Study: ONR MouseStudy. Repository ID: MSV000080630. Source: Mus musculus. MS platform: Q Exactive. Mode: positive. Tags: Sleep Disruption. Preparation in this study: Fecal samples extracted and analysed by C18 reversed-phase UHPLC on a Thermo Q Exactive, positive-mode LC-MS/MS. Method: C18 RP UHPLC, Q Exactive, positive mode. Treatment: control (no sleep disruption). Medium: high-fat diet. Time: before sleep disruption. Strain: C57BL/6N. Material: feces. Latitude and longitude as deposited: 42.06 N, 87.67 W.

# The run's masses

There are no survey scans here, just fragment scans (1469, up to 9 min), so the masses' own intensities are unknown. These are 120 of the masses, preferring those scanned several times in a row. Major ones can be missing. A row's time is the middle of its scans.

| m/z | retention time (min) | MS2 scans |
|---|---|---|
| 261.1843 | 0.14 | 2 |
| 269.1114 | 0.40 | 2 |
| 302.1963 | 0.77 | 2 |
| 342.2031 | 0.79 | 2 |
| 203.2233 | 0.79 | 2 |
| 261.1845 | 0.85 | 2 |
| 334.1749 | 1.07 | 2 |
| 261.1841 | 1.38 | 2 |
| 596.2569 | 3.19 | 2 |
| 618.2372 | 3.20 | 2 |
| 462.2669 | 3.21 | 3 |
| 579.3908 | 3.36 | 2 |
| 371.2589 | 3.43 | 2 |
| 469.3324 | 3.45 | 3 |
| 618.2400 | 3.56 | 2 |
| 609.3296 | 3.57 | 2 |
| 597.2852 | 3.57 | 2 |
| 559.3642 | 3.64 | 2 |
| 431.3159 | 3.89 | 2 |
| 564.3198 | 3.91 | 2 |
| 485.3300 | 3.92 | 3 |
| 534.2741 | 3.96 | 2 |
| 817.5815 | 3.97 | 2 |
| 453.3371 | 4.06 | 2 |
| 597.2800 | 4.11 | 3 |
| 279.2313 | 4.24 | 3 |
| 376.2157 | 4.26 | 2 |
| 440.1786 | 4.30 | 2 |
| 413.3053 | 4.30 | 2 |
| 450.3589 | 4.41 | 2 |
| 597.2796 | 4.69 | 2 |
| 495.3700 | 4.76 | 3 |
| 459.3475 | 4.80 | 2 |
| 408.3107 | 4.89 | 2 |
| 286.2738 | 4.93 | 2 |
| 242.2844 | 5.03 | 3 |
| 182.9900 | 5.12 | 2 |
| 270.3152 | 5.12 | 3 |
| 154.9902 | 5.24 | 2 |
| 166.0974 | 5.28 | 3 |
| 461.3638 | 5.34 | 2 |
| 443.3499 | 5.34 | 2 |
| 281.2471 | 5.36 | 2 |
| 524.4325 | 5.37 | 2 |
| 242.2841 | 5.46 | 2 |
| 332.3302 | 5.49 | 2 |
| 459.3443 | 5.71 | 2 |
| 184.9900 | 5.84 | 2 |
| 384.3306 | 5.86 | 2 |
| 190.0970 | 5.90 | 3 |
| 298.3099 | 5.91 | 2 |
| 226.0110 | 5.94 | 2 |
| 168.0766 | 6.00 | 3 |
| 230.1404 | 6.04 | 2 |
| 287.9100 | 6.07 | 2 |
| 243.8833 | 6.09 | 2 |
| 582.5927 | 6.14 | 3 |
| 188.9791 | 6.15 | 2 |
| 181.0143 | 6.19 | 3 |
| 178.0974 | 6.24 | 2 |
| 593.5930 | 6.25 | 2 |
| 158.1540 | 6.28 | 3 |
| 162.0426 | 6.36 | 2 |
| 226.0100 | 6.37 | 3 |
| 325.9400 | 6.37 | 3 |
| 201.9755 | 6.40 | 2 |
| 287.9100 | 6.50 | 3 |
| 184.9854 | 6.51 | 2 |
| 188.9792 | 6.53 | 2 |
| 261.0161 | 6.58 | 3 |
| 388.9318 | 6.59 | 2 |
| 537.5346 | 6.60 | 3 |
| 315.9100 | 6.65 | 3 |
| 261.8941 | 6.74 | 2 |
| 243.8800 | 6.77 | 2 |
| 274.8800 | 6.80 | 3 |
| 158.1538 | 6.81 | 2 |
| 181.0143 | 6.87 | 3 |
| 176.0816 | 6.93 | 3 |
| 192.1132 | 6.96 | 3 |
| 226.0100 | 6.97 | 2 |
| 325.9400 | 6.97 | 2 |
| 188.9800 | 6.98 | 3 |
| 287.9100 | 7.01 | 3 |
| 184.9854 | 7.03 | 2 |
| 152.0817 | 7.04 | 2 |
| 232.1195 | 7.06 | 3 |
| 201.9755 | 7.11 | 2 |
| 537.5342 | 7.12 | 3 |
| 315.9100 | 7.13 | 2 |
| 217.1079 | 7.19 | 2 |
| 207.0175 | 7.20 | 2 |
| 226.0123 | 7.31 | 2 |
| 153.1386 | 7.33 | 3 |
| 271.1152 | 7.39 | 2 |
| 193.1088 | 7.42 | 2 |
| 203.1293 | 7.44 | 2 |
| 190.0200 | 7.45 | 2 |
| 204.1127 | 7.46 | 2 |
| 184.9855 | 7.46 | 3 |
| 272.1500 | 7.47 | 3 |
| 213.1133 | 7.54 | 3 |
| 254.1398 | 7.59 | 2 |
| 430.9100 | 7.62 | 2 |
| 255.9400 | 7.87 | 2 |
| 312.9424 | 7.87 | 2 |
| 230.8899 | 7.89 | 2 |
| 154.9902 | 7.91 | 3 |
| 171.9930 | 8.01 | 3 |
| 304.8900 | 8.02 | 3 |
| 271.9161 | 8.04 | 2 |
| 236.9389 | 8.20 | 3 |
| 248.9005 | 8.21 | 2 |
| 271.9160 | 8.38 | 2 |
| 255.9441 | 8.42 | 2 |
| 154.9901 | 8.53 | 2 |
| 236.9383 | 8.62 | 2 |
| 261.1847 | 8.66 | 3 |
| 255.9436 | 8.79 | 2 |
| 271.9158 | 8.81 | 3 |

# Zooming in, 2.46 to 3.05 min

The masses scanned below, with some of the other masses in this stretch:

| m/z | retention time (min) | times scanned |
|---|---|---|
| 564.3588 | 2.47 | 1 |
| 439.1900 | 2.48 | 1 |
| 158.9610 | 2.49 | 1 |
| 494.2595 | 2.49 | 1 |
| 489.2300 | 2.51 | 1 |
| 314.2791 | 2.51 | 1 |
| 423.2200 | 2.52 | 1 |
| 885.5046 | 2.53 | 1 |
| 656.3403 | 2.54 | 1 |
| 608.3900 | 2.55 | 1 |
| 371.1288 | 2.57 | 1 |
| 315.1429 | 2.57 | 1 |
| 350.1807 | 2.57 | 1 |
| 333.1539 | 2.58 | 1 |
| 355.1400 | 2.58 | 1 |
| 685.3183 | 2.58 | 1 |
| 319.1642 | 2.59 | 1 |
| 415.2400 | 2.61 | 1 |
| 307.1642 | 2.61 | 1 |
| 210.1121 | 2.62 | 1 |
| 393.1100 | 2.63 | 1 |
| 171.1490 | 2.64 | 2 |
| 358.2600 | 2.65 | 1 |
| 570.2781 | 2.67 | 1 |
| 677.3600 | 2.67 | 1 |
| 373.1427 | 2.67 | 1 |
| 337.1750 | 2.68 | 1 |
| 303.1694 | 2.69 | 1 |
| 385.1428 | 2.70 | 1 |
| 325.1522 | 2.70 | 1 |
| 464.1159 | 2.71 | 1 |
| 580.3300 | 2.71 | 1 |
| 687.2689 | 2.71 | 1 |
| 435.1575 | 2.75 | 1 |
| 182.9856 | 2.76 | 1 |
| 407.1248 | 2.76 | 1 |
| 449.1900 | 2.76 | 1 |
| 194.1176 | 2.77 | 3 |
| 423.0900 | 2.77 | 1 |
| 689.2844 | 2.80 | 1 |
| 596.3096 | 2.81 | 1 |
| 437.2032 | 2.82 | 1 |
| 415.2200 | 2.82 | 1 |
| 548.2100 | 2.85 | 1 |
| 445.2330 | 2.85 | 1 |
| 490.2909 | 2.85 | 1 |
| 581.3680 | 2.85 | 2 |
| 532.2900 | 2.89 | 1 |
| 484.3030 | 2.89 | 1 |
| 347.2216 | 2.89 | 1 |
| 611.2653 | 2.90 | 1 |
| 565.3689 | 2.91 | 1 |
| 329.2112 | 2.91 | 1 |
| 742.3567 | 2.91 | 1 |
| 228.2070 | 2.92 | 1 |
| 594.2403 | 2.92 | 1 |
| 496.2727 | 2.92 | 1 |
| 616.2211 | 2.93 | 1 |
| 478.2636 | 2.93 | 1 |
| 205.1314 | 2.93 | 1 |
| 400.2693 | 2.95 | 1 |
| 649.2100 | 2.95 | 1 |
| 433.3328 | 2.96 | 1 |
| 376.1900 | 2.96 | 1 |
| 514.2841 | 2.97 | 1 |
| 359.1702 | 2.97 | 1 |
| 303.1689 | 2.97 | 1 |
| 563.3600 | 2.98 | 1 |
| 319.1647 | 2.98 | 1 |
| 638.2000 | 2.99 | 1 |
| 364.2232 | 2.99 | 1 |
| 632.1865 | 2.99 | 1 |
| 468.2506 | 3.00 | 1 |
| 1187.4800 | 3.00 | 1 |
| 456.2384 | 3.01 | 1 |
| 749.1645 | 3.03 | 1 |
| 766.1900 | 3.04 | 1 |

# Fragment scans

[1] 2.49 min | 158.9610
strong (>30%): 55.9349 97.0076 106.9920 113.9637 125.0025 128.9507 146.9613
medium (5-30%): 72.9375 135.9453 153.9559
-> Likely inorganic or metal-containing ion. Estimated probability 0.80.

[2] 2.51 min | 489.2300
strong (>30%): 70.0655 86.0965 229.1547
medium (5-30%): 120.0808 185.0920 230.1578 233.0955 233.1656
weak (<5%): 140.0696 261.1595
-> Best ion formula, uncertain: C24H33N4O7+. This scan alone may not settle the call. Estimated probability 0.66.
Annotated peaks:
- m/z 70.0655 C4H8N+
- m/z 86.0965 C5H12N+
- m/z 120.0808 C8H10N+
- m/z 185.0920 C8H13N2O3+
- m/z 229.1547 C11H21N2O3+
- m/z 233.0955 C17H13O+
- m/z 233.1656 C14H21N2O+
- m/z 261.1595 C15H21N2O2+

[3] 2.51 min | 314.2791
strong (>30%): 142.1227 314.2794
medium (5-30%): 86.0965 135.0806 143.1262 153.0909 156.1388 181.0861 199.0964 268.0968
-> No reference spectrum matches. Ranked ion formulas (unconfirmed): C17H36N3O2+ 0.36. Fragments with one fitting formula: 156.1388 C9H18NO+, 86.0965 C5H12N+.

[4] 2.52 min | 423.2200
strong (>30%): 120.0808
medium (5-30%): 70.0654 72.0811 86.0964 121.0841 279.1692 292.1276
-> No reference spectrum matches. Formula: undetermined. Fragments with one fitting formula: 120.0808 C8H10N+, 86.0964 C5H12N+, 72.0811 C4H10N+, 70.0654 C4H8N+. Commonly read as 120.0808 (phenylalanine immonium), 86.0964 (leucine or isoleucine immonium), though other structures fit.

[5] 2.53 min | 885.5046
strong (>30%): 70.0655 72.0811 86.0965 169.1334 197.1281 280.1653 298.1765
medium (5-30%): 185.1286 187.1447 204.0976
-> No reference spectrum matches. Formula: undetermined. Fragments with one fitting formula: 86.0965 C5H12N+, 72.0811 C4H10N+, 70.0655 C4H8N+. Commonly read as 86.0965 (leucine or isoleucine immonium), 70.0655 (proline immonium), though other structures fit.

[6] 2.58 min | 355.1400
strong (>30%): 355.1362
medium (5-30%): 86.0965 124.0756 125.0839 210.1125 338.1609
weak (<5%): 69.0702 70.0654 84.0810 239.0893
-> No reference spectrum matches. Ranked ion formulas (unconfirmed): C18H19N4O4+ 0.33. Fragments with one fitting formula: 86.0965 C5H12N+, 84.0810 C5H10N+, 70.0654 C4H8N+, 69.0702 C5H9+. Commonly read as 86.0965 (leucine or isoleucine immonium), 84.0810 (lysine or pipecolate immonium), 70.0654 (proline immonium), though other structures fit.

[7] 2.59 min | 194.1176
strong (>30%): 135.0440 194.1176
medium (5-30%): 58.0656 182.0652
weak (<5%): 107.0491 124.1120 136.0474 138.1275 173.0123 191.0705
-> C11H16NO2+; most likely C11H15NO2 as [M+H]+. No structure assigned. Estimated probability 0.89.
Annotated peaks:
- m/z 58.0656 C3H8N+
- m/z 107.0491 C7H7O+
- m/z 124.1120 C8H14N+
- m/z 135.0440 C8H7O2+
- m/z 138.1275 C9H16N+
- m/z 194.1176 C11H16NO2+ (precursor)

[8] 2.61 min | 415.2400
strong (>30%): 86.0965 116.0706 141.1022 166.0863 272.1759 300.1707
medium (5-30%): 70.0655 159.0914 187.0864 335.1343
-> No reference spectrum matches. Ranked ion formulas (unconfirmed): C19H32N6NaO3+ 0.20. Fragments with one fitting formula: 159.0914 C10H11N2+, 116.0706 C5H10NO2+, 86.0965 C5H12N+, 70.0655 C4H8N+. Commonly read as 159.0914 (tryptophan immonium), 86.0965 (leucine or isoleucine immonium), 70.0655 (proline immonium), though other structures fit.

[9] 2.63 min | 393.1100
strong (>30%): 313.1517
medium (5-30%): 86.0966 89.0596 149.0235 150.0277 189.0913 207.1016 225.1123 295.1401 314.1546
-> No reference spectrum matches. Formula: undetermined. Losses from the precursor: SO3 to 313.1517. Fragments with one fitting formula: 89.0596 C4H9O2+, 86.0966 C5H12N+.

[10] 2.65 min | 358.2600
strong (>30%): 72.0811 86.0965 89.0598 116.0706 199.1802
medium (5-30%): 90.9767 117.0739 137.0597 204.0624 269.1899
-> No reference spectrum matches. Ranked ion formulas (unconfirmed): C19H36NO5+ 0.11. Fragments with one fitting formula: 116.0706 C5H10NO2+, 89.0598 C4H9O2+, 86.0965 C5H12N+, 72.0811 C4H10N+. Commonly read as 89.0598 (polyethylene glycol unit), 86.0965 (leucine or isoleucine immonium), though other structures fit.

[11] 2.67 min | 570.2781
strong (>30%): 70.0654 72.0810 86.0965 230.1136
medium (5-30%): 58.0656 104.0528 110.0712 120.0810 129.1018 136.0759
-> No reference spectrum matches. Ranked ion formulas (unconfirmed): C28H41N3NaO8+ 0.09. Fragments with one fitting formula: 120.0810 C8H10N+, 86.0965 C5H12N+, 72.0810 C4H10N+, 70.0654 C4H8N+, 58.0656 C3H8N+. Commonly read as 86.0965 (leucine or isoleucine immonium), 70.0654 (proline immonium), though other structures fit.

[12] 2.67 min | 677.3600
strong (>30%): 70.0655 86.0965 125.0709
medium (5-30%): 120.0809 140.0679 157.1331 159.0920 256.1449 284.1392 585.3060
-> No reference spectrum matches. Formula: undetermined. Fragments with one fitting formula: 120.0809 C8H10N+, 86.0965 C5H12N+, 70.0655 C4H8N+. Commonly read as 86.0965 (leucine or isoleucine immonium), 70.0655 (proline immonium), though other structures fit.

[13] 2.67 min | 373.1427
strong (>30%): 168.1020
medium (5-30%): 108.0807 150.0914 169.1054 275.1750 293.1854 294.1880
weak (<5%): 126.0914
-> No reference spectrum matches. Ranked ion formulas (unconfirmed): C16H25N2O6S+ 0.19. Losses from the precursor: SO3 to 293.1854. Fragments with one fitting formula: 108.0807 C7H10N+.

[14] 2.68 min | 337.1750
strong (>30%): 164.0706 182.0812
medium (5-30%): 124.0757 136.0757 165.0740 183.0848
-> Best ion formula, uncertain: C17H25N2O5+. This ion alone may not settle the call. Estimated probability 0.76.
Annotated peaks:
- m/z 124.0757 C7H10NO+
- m/z 136.0757 C8H10NO+
- m/z 164.0706 C9H10NO2+
- m/z 182.0812 C9H12NO3+

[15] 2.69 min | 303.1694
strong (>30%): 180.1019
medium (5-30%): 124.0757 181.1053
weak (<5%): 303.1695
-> Best ion formula, uncertain: C17H23N2O3+. Estimated probability 0.53.
Annotated peaks:
- m/z 124.0757 C7H10NO+
- m/z 180.1019 C10H14NO2+
- m/z 303.1695 C17H23N2O3+ (precursor)

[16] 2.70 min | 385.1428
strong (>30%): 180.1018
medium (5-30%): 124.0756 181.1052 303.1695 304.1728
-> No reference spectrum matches. Ranked ion formulas (unconfirmed): C17H25N2O6S+ 0.26.

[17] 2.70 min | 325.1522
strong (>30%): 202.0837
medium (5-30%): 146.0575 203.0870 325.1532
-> C17H22N2NaO3+; most likely C17H22N2O3 as [M+Na]+. No structure assigned. Estimated probability 0.72.
Annotated peaks:
- m/z 146.0575 C7H9NNaO+
- m/z 202.0837 C10H13NNaO2+
- m/z 325.1532 C17H22N2NaO3+ (precursor)

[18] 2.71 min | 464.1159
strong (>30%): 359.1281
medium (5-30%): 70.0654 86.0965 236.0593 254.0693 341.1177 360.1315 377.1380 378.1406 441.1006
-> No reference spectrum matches. Formula: undetermined. Fragments with one fitting formula: 86.0965 C5H12N+, 70.0654 C4H8N+.

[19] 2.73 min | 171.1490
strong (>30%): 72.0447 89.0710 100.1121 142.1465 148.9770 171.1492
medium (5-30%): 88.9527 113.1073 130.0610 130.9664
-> C9H19N2O+; most likely C9H18N2O as [M+H]+. No structure assigned. Estimated probability 0.89.
Candidates for C9H18N2O [M+H]+, with the chance of each:
- 3-Cyclohexyl-1,1-dimethylurea, CN(C)C(=O)NC1CCCCC1: 0.32
- 1-Cyclohexyl-3-ethylurea, CCNC(=O)NC1CCCCC1: 0.04
- not listed: 0.64
Annotated peaks:
- m/z 72.0447 C3H6NO+
- m/z 89.0710 C3H9N2O+
- m/z 100.1121 C6H14N+
- m/z 113.1073 C6H13N2+
- m/z 171.1492 C9H19N2O+ (precursor)

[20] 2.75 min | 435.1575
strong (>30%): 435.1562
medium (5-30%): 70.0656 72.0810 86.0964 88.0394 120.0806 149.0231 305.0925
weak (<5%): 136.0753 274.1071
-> C19H28N2NaO6S+; most likely C19H28N2O6S as [M+Na]+. No structure assigned. This scan alone may not settle the call. Estimated probability 0.77.
Candidates for C19H28N2O6S [M+Na]+, with the chance of each:
- CC(C)(CO)C(O)C(=O)NCCC(=O)NCCSC(=O)C(O)c1ccccc1 (in silico): 0.12
- CC(C)(CO)C(O)C(=O)NCCC(=O)NCCSC(=O)Cc1ccc(O)cc1 (in silico): 0.03
- not listed: 0.85
Annotated peaks:
- m/z 70.0656 C4H8N+
- m/z 72.0810 C4H10N+
- m/z 86.0964 C5H12N+
- m/z 88.0394 C3H6NO2+
- m/z 120.0806 C8H10N+
- m/z 136.0753 C8H10NO+
- m/z 149.0231 C8H5O3+
- m/z 305.0925 C13H18N2NaO3S+
- m/z 435.1562 C19H28N2NaO6S+ (precursor)

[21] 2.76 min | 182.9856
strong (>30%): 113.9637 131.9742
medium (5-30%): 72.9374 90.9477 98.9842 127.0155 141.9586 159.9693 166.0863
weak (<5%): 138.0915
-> Likely inorganic or metal-containing ion. Estimated probability 0.80.

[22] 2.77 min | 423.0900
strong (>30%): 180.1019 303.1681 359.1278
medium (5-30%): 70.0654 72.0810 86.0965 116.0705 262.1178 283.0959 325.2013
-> Likely metal adduct ion. Estimated probability 0.50.

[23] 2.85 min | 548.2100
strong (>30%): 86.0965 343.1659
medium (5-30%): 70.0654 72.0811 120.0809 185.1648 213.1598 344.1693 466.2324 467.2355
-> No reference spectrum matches. Formula: undetermined. Fragments with one fitting formula: 120.0809 C8H10N+, 86.0965 C5H12N+, 72.0811 C4H10N+, 70.0654 C4H8N+. Commonly read as 120.0809 (phenylalanine immonium), 86.0965 (leucine or isoleucine immonium), 70.0654 (proline immonium), though other structures fit.

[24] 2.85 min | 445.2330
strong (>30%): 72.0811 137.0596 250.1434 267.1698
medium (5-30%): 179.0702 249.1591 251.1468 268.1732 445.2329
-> Tentatively JBIR-94, COc1cc(CCC(=O)NCCCCNC(=O)CCc2ccc(O)c(OC)c2)ccc1O (C24H32N2O6, [M+H]+). Estimated probability 0.70.
Candidates for C24H32N2O6 [M+H]+, with the chance of each:
- JBIR-94, COc1cc(CCC(=O)NCCCCNC(=O)CCc2ccc(O)c(OC)c2)ccc1O: 0.70
- not listed: 0.30
Annotated peaks:
- m/z 72.0811 C4H10N+
- m/z 137.0596 C8H9O2+
- m/z 179.0702 C10H11O3+
- m/z 249.1591 C14H21N2O2+
- m/z 250.1434 C14H20NO3+
- m/z 267.1698 C14H23N2O3+
- m/z 445.2329 C24H33N2O6+ (precursor)

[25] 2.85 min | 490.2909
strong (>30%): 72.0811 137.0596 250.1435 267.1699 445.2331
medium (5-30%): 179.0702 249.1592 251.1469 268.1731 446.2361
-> Best ion formula, uncertain: C26H40N3O6+. Estimated probability 0.55.
Annotated peaks:
- m/z 72.0811 C4H10N+
- m/z 137.0596 C8H9O2+
- m/z 179.0702 C10H11O3+
- m/z 249.1592 C14H21N2O2+
- m/z 250.1435 C14H20NO3+
- m/z 267.1699 C14H23N2O3+
- m/z 445.2331 C24H33N2O6+

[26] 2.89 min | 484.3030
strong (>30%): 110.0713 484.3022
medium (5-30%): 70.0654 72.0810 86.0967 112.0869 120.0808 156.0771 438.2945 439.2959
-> C24H42N3O7+; most likely C24H41N3O7 as [M+H]+. No structure assigned. Estimated probability 0.80.
Annotated peaks:
- m/z 70.0654 C4H8N+
- m/z 72.0810 C4H10N+
- m/z 86.0967 C5H12N+
- m/z 110.0713 C5H8N3+
- m/z 112.0869 C5H10N3+
- m/z 120.0808 C8H10N+
- m/z 156.0771 C6H10N3O2+
- m/z 438.2945 C23H40N3O5+
- m/z 484.3022 C24H42N3O7+ (precursor)

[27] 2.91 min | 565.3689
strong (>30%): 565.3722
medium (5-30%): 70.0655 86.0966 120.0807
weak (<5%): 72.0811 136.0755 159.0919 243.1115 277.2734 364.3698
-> Best ion formula, uncertain: C28H49N6O6+. This ion alone may not settle the call. Estimated probability 0.64.
Annotated peaks:
- m/z 70.0655 C4H8N+
- m/z 72.0811 C4H10N+
- m/z 86.0966 C5H12N+
- m/z 120.0807 C8H10N+
- m/z 136.0755 C8H10NO+
- m/z 159.0919 C10H11N2+
- m/z 364.3698 C23H46N3+
- m/z 565.3722 C28H49N6O6+ (precursor)

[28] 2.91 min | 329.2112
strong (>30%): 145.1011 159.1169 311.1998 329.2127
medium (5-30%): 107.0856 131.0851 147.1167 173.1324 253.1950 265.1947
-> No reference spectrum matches. Formula: undetermined. Losses from the precursor: H2O to 311.1998, CH2O2 + H2O to 265.1947. Fragments with one fitting formula: 173.1324 C13H17+, 159.1169 C12H15+, 147.1167 C11H15+, 145.1011 C11H13+, 131.0851 C10H11+, 107.0856 C8H11+.

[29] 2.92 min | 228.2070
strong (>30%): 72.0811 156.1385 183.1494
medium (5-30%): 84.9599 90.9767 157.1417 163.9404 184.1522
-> Best ion formula, uncertain: C12H26N3O+. Estimated probability 0.58.
Annotated peaks:
- m/z 72.0811 C4H10N+
- m/z 156.1385 C9H18NO+
- m/z 183.1494 C10H19N2O+

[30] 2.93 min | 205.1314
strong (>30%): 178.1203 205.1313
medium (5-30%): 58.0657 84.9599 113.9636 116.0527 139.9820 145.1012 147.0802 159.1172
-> Ion formula C10H18N2NaO+; adduct and structure open. This scan alone may not settle the call.

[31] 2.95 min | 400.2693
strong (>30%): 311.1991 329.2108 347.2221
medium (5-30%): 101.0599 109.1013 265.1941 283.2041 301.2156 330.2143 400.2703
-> C21H38NO6+; most likely C21H34O6 as [M+NH4]+. No structure assigned. Estimated probability 0.81.
Annotated peaks:
- m/z 101.0599 C5H9O2+
- m/z 109.1013 C8H13+
- m/z 265.1941 C20H25+
- m/z 283.2041 C20H27O+
- m/z 301.2156 C20H29O2+
- m/z 311.1991 C21H27O2+
- m/z 329.2108 C21H29O3+
- m/z 347.2221 C21H31O4+
- m/z 400.2703 C21H38NO6+ (precursor)

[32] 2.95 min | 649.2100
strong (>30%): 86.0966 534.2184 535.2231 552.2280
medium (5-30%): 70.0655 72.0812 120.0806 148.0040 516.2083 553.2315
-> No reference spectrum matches. Formula: undetermined. Fragments with one fitting formula: 120.0806 C8H10N+, 86.0966 C5H12N+, 72.0812 C4H10N+, 70.0655 C4H8N+. Commonly read as 86.0966 (leucine or isoleucine immonium), 70.0655 (proline immonium), though other structures fit.

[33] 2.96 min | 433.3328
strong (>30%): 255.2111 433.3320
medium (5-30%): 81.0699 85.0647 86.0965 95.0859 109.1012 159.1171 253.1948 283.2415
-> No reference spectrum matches. Formula: undetermined. Fragments with one fitting formula: 159.1171 C12H15+, 109.1012 C8H13+, 95.0859 C7H11+, 86.0965 C5H12N+, 81.0699 C6H9+. Commonly read as 86.0965 (leucine or isoleucine immonium), though other structures fit.

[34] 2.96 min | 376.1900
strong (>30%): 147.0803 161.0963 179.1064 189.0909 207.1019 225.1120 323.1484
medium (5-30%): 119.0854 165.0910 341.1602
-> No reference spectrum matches. Formula: undetermined. Fragments with one fitting formula: 119.0854 C9H11+.

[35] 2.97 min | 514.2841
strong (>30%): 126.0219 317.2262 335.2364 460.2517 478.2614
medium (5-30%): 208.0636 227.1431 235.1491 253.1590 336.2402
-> Tentatively 7-oxo-taurodeoxycholate, CC(CCC(=O)NCCS(=O)(=O)O)C1CCC2C3C(=O)CC4CC(O)CCC4(C)C3CC(O)C12C (C26H43NO7S, [M+H]+). Estimated probability 0.54.
Candidates for C26H43NO7S [M+H]+, with the chance of each:
- 7-oxo-taurodeoxycholate, CC(CCC(=O)NCCS(=O)(=O)O)C1CCC2C3C(=O)CC4CC(O)CCC4(C)C3CC(O)C12C: 0.54
- not listed: 0.46
Annotated peaks:
- m/z 126.0219 C2H8NO3S+
- m/z 208.0636 C7H14NO4S+
- m/z 227.1431 C16H19O+
- m/z 235.1491 C18H19+
- m/z 253.1590 C18H21O+
- m/z 317.2262 C24H29+
- m/z 335.2364 C24H31O+
- m/z 460.2517 C26H38NO4S+
- m/z 478.2614 C26H40NO5S+

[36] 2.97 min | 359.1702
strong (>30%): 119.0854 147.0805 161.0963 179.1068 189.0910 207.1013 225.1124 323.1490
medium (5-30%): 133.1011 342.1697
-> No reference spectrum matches. Formula: undetermined. Losses from the precursor: 2 H2O to 323.1490, C6H12O6 to 179.1068. Fragments with one fitting formula: 133.1011 C10H13+, 119.0854 C9H11+.

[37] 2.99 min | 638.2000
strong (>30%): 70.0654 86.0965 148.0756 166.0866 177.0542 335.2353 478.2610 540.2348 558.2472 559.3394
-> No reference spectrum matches. Formula: undetermined. Losses from the precursor: SO3 to 558.2472. Fragments with one fitting formula: 86.0965 C5H12N+, 70.0654 C4H8N+. Commonly read as 86.0965 (leucine or isoleucine immonium), 70.0654 (proline immonium), though other structures fit.

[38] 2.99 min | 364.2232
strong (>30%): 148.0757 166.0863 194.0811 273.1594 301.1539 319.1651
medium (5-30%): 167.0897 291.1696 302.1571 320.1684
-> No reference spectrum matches. Ranked ion formulas (unconfirmed): C19H30N3O4+ 0.38. Losses from the precursor: C2H7N to 319.1651, C3H9NO2 to 273.1594.

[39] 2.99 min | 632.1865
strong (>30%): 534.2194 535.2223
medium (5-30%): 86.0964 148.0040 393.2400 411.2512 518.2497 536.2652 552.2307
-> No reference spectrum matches. Formula: undetermined. Losses from the precursor: SO3 to 552.2307. Fragments with one fitting formula: 86.0964 C5H12N+.

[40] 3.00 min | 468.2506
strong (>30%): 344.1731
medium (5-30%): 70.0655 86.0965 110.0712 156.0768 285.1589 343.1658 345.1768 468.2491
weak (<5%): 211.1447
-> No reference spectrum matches. Formula: undetermined. Fragments with one fitting formula: 86.0965 C5H12N+, 70.0655 C4H8N+.

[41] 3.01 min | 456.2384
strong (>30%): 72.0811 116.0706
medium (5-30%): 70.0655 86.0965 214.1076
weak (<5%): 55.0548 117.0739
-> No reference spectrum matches. Formula: undetermined. Fragments with one fitting formula: 116.0706 C5H10NO2+, 86.0965 C5H12N+, 72.0811 C4H10N+, 70.0655 C4H8N+. Commonly read as 70.0655 (proline immonium), though other structures fit.

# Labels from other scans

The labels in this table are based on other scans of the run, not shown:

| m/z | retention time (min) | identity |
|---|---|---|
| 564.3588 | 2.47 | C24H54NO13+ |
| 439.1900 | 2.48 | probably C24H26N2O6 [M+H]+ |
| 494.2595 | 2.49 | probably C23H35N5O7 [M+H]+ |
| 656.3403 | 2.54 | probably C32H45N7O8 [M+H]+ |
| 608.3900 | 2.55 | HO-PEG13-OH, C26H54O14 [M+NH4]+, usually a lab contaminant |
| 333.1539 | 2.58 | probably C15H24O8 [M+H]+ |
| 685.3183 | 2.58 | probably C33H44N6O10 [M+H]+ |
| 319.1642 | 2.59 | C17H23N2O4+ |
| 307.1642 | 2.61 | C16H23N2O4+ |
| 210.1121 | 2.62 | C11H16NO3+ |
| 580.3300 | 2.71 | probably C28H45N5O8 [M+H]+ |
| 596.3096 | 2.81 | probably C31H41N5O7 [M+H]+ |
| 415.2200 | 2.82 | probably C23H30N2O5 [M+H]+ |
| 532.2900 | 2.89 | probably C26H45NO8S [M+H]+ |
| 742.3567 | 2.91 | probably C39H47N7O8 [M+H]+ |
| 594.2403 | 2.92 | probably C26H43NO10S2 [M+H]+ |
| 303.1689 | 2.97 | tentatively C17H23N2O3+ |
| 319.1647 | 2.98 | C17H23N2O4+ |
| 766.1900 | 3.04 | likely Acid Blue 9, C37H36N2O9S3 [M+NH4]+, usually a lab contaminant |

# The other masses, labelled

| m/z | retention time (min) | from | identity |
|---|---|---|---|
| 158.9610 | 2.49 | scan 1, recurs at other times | probably an inorganic or metal-containing ion (perhaps background, or a peak's tail) |
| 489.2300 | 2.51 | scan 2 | tentatively C24H33N4O7+ |
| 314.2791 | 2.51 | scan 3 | unknown |
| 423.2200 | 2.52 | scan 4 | unknown |
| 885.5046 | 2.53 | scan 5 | unknown |
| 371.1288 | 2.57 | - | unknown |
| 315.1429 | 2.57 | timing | probably [M+H-H2O]+ of the molecule that gives 333.1539 (C15H24O8) |
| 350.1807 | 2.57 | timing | probably [M+NH4]+ of the molecule that gives 333.1539 (C15H24O8) |
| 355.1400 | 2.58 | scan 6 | unknown |
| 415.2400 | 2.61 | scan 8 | unknown |
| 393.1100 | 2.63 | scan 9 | unknown |
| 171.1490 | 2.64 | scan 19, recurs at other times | probably C9H18N2O [M+H]+ (perhaps background, or a peak's tail) |
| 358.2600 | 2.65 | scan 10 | unknown |
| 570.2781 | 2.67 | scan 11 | unknown |
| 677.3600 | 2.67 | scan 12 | unknown |
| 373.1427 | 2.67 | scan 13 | unknown |
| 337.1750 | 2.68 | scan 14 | tentatively C17H25N2O5+ |
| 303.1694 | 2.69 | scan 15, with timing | probably [M+H]+ of the molecule that gives 325.1522 (C17H22N2O3) |
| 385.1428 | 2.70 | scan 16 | unknown |
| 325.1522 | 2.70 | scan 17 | probably C17H22N2O3 [M+Na]+ |
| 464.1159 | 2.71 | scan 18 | unknown |
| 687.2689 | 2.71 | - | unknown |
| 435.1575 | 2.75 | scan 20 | probably C19H28N2O6S [M+Na]+ |
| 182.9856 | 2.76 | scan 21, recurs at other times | probably an inorganic or metal-containing ion (perhaps background, or a peak's tail) |
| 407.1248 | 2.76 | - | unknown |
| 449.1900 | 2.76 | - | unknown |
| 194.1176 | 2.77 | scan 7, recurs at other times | probably C11H15NO2 [M+H]+ (perhaps background, or a peak's tail) |
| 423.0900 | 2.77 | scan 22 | probably a metal adduct ion |
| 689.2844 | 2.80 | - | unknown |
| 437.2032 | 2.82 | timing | probably [M+Na]+ of the molecule that gives 415.2200 (C23H30N2O5) |
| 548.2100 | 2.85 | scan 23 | unknown |
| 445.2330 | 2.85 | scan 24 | tentatively JBIR-94, C24H32N2O6 [M+H]+ |
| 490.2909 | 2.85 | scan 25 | tentatively C26H40N3O6+ |
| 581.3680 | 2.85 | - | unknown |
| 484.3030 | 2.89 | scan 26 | probably C24H41N3O7 [M+H]+ |
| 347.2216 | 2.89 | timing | probably [M+H-2H2O]+ of the molecule that gives 400.2693 (C21H34O6) |
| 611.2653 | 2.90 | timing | probably [M+NH4]+ of the molecule that gives 594.2403 (C26H43NO10S2) |
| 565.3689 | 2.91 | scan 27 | tentatively C28H49N6O6+ |
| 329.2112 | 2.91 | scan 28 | unknown |
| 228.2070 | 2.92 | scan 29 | tentatively C12H26N3O+ |
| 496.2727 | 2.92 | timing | probably [M+H-H2O]+ of the molecule that gives 514.2841 (tentatively 7-oxo-taurodeoxycholate) |
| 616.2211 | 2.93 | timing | probably [M+Na]+ of the molecule that gives 594.2403 (C26H43NO10S2) |
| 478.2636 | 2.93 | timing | probably [M+H-2H2O]+ of the molecule that gives 514.2841 (tentatively 7-oxo-taurodeoxycholate) |
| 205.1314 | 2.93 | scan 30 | probably C10H18N2NaO+ |
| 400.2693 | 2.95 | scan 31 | probably C21H34O6 [M+NH4]+ |
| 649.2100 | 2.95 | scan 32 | unknown |
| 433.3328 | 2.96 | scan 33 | unknown |
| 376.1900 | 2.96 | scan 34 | unknown |
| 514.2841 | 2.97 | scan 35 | tentatively 7-oxo-taurodeoxycholate, C26H43NO7S [M+H]+ |
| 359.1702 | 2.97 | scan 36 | unknown |
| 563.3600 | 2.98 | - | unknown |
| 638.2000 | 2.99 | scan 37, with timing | probably [M+2Na-H]+ of the molecule that gives 594.2403 (C26H43NO10S2) |
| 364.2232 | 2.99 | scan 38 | unknown |
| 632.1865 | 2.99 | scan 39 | unknown |
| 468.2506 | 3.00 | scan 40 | unknown |
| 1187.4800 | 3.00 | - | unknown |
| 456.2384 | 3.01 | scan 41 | unknown |
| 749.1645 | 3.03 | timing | probably [M+H]+ of the molecule that gives 766.1900 (likely Acid Blue 9), usually a lab contaminant |

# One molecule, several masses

- At 2.58 min, 3 masses probably come from one molecule, C15H24O8: 333.1539 [M+H]+, 350.1807 [M+NH4]+ and 315.1429 [M+H-H2O]+.
- At 2.70 min, 2 masses probably come from one molecule, C17H22N2O3: 325.1522 [M+Na]+ and 303.1694 [M+H]+.
- At 2.82 min, 2 masses probably come from one molecule, C23H30N2O5: 415.2200 [M+H]+ and 437.2032 [M+Na]+.
- At 2.92 min, 4 masses probably come from one molecule, C26H43NO10S2: 594.2403 [M+H]+, 616.2211 [M+Na]+, 611.2653 [M+NH4]+ and 638.2000 [M+2Na-H]+.
- At 2.95 min, 2 masses probably come from one molecule, C21H34O6: 400.2693 [M+NH4]+ and 347.2216 [M+H-2H2O]+.
- At 2.97 min, 3 masses probably come from one molecule, tentatively 7-oxo-taurodeoxycholate (C26H43NO7S): 514.2841 [M+H]+, 496.2727 [M+H-H2O]+ and 478.2636 [M+H-2H2O]+.
- At 3.04 min, 2 masses probably come from one molecule, likely Acid Blue 9 (C37H36N2O9S3), usually a lab contaminant: 766.1900 [M+NH4]+ and 749.1645 [M+H]+.